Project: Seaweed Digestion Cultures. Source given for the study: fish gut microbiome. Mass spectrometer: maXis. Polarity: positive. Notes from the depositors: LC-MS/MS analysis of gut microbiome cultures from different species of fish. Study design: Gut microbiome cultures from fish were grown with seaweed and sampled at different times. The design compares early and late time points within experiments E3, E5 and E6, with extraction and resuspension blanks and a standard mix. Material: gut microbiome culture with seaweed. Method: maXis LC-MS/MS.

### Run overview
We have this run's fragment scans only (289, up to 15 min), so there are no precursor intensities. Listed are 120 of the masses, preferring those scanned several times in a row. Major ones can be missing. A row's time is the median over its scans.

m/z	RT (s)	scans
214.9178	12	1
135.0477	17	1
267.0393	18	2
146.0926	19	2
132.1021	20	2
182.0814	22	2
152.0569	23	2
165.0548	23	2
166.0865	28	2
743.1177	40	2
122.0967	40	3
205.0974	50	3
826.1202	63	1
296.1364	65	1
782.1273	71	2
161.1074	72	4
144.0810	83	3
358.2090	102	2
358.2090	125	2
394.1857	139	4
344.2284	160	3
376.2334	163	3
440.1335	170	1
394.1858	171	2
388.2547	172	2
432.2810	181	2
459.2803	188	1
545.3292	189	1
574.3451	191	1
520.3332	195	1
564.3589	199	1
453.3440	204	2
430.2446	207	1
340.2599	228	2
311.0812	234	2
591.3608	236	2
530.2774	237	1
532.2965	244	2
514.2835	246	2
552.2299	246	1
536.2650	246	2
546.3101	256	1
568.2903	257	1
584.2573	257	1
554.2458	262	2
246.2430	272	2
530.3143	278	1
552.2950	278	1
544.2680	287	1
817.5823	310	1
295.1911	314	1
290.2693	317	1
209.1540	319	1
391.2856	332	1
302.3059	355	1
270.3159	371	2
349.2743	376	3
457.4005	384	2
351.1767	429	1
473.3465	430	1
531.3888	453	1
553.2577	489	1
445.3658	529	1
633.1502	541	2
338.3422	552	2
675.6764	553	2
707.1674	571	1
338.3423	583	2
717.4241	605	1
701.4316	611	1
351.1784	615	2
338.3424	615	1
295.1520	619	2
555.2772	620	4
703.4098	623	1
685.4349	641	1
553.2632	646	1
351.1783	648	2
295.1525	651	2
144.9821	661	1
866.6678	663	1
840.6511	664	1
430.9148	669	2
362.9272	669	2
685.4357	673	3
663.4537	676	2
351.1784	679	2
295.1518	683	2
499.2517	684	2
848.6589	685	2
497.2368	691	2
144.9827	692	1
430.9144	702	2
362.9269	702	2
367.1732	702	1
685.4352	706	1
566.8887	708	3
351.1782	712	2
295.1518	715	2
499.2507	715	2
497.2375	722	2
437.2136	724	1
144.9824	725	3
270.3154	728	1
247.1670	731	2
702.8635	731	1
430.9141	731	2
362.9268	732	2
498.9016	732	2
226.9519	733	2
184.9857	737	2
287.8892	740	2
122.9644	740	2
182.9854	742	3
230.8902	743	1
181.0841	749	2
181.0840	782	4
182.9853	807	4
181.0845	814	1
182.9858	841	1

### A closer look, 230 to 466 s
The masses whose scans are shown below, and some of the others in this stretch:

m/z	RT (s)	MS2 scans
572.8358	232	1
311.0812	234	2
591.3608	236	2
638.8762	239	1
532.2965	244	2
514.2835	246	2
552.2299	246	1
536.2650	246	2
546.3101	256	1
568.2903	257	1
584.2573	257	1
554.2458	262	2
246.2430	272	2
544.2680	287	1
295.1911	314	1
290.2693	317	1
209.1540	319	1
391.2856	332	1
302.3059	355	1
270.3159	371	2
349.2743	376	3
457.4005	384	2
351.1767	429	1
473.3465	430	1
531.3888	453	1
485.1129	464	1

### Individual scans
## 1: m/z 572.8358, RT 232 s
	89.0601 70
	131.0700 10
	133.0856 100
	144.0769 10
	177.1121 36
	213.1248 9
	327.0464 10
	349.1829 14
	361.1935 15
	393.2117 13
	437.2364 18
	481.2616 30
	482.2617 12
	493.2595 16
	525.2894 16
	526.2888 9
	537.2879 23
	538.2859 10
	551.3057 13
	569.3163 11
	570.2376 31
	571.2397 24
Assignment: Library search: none. No confident formula. By mass alone: 144.0769 C5H10N3O2+, 89.0601 C4H9O2+.

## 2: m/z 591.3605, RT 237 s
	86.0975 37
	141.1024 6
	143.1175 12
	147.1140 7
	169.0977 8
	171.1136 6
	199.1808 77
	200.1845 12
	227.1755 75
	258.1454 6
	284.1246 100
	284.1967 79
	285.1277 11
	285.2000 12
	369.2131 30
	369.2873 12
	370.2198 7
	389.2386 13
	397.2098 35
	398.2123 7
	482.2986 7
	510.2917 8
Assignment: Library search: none. No confident formula. By mass alone: 169.0977 C8H13N2O2+, 141.1024 C7H13N2O+.

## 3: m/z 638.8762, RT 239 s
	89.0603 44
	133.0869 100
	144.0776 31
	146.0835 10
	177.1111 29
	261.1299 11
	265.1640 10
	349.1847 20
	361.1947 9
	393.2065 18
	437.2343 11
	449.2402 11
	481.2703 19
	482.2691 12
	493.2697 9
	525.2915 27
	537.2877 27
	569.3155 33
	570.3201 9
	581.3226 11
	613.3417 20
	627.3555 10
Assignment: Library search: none. No confident formula. By mass alone: 133.0869 C6H13O3+, 89.0603 C4H9O2+.

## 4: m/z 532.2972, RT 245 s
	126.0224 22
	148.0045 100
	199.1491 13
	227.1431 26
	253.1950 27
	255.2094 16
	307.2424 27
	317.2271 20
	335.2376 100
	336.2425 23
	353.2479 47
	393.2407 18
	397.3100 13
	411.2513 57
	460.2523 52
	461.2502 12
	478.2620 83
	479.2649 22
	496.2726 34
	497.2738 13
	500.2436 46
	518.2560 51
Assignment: Best ion formula, uncertain: C26H46NO8S+.
Peak formulas, by exact mass: 500.2436 C25H40O8S+•; 496.2726 C26H42NO6S+; 478.2620 C26H40NO5S+; 460.2523 C26H38NO4S+; 353.2479 C24H33O2+; 335.2376 C24H31O+; 317.2271 C24H29+; 307.2424 C23H31+; 253.1950 C19H25+; 227.1431 C16H19O+; 199.1491 C15H19+; 126.0224 C2H8NO3S+

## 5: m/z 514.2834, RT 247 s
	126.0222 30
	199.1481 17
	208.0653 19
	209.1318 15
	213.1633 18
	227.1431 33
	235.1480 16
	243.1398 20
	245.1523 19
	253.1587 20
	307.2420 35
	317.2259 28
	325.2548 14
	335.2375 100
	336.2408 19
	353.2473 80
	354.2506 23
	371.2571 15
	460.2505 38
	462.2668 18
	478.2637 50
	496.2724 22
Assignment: [M+H]+ of C26H43NO7S; best candidate, uncertain: 7-oxo-taurodeoxycholate, CC(CCC(=O)NCCS(=O)(=O)O)C1CCC2C3C(=O)CC4CC(O)CCC4(C)C3CC(O)C12C. Class: Steroids and steroid derivatives.
Peak formulas, by exact mass: 496.2724 C26H42NO6S+; 478.2637 C26H40NO5S+; 460.2505 C23H40O7S+•; 353.2473 C24H33O2+; 335.2375 C24H31O+; 325.2548 C23H33O+; 317.2259 C24H29+; 307.2420 C23H31+; 253.1587 C18H21O+; 235.1480 C18H19+; 227.1431 C16H19O+; 213.1633 C16H21+; 208.0653 C7H14NO4S+; 199.1481 C15H19+; 126.0222 C2H8NO3S+
Ranked candidates for C26H43NO7S [M+H]+: 7-oxo-taurodeoxycholate, CC(CCC(=O)NCCS(=O)(=O)O)C1CCC2C3C(=O)CC4CC(O)CCC4(C)C3CC(O)C12C (69%); not listed (31%)

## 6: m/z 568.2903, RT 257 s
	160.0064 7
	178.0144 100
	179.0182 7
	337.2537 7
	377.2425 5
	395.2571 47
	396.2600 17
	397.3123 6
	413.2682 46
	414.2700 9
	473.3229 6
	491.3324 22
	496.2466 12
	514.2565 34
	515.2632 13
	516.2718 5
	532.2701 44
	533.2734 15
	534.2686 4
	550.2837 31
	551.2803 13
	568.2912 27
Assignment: [M+Na]+ of C27H47NO8S; best candidate, uncertain: CC(CCC(=O)NC(CO)CS(=O)(=O)O)C1CCC2C3C(O)CC4CC(O)CCC4(C)C3CC(O)C12C. Class: Steroids and steroid derivatives.
Peak formulas, by exact mass: 568.2912 precursor; 550.2837 C27H45NNaO7S+; 496.2466 C24H41NaO7S+•; 473.3229 C27H46NaO5+; 160.0064 C5H6NO3S+
Ranked candidates for C27H47NO8S [M+Na]+: CC(CCC(=O)NC(CO)CS(=O)(=O)O)C1CCC2C3C(O)CC4CC(O)CCC4(C)C3CC(O)C12C (66%); not listed (34%)

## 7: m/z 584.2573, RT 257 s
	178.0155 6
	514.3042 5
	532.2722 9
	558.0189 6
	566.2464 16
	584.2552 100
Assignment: Likely Sunvozertinib, C=CC(=O)Nc1cc(Nc2nccc(Nc3cc(Cl)c(F)cc3C(C)(C)O)n2)c(OC)cc1N1CCC(N(C)C)C1 (C29H35ClFN7O3, [M+H]+).
Peak formulas, by exact mass: 584.2552 precursor; 566.2464 C29H34ClFN7O2+
Ranked candidates for C29H35ClFN7O3 [M+H]+: Sunvozertinib, C=CC(=O)Nc1cc(Nc2nccc(Nc3cc(Cl)c(F)cc3C(C)(C)O)n2)c(OC)cc1N1CCC(N(C)C)C1 (81%); not listed (19%)

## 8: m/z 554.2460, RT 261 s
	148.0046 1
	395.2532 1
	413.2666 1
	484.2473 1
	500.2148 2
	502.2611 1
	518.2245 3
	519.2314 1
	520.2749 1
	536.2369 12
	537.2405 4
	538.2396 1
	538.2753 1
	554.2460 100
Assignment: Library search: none. No confident formula. Precursor loses H2O to 536.2369, 2 H2O to 518.2245, 3 H2O to 500.2148.

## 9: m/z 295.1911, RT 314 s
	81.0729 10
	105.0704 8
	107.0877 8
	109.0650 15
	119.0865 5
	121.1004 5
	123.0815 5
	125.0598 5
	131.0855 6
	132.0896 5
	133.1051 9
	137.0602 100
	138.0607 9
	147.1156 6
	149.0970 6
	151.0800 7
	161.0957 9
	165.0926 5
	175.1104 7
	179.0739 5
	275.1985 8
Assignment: Best ion formula, uncertain: C17H27O4+. The call may need more than this one scan.
Peak formulas, by exact mass: 161.0957 C11H13O+; 149.0970 C10H13O+; 137.0602 C8H9O2+; 131.0855 C10H11+; 125.0598 C7H9O2+; 123.0815 C8H11O+; 119.0865 C9H11+; 109.0650 C7H9O+; 105.0704 C8H9+

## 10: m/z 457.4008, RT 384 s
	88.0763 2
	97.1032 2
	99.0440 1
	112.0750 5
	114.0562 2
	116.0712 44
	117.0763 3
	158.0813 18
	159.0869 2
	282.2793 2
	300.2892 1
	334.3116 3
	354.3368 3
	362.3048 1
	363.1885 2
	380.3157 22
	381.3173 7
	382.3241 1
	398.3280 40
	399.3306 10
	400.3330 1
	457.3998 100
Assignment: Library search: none. Ranked ion formulas (unconfirmed): C26H53N2O4+ 0.60. Top candidate: [M+H]+ of C26H52N2O4. If C26H53N2O4+: assigned product ions: 398.3280 C23H44NO4+, 380.3157 C23H42NO3+, 354.3368 C22H44NO2+, 282.2793 C18H36NO+, 158.0813 C7H12NO3+, 116.0712 C5H10NO2+, 112.0750 C6H10NO+, 88.0763 C4H10NO+. Precursor loses C3H9N to 398.3280.

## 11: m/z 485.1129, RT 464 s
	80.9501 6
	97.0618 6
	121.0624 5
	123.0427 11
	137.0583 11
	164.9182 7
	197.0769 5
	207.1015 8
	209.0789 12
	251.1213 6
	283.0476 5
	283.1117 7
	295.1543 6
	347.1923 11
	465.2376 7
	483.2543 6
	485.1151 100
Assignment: Best ion formula, uncertain: C23H21F3N2NaO3S+. This ion alone may not settle the call.
Peak formulas, by exact mass: 485.1151 precursor; 209.0789 C9H12F3O2+; 121.0624 C6H10NaO+; 97.0618 C4H10NaO+

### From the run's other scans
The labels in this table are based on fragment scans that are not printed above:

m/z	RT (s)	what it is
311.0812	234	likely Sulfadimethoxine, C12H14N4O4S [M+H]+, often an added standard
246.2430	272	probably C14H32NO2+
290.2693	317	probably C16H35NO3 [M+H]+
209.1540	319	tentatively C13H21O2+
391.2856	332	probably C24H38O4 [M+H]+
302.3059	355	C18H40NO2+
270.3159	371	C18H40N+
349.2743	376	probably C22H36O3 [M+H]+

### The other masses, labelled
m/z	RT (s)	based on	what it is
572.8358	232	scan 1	unlabelled
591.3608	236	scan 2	unlabelled
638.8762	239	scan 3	unlabelled
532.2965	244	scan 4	tentatively C26H46NO8S+
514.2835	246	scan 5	tentatively 7-oxo-taurodeoxycholate, C26H43NO7S [M+H]+
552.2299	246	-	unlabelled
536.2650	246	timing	probably [M+Na]+ of the molecule that gives 514.2835 (tentatively 7-oxo-taurodeoxycholate)
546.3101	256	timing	probably [M+H]+ of the molecule that gives 568.2903 (C27H47NO8S)
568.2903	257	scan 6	tentatively CC(CCC(=O)NC(CO)CS(=O)(=O)O)C1CCC2C3C(O)CC4CC(O)CCC4(C)C3CC(O)C12C, C27H47NO8S [M+Na]+
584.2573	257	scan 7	likely Sunvozertinib, C29H35ClFN7O3 [M+H]+
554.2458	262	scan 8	unlabelled
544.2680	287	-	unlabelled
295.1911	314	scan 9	tentatively C17H27O4+
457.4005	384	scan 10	unlabelled
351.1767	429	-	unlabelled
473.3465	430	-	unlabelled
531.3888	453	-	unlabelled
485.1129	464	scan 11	tentatively C23H21F3N2NaO3S+

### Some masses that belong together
- At 246 s, 2 masses probably come from one molecule, tentatively 7-oxo-taurodeoxycholate (C26H43NO7S): 514.2835 [M+H]+ and 536.2650 [M+Na]+.
- At 257 s, 2 masses probably come from one molecule, tentatively CC(CCC(=O)NC(CO)CS(=O)(=O)O)C1CCC2C3C(O)CC4CC(O)CCC4(C)C3CC(O)C12C (C27H47NO8S): 568.2903 [M+Na]+ and 546.3101 [M+H]+.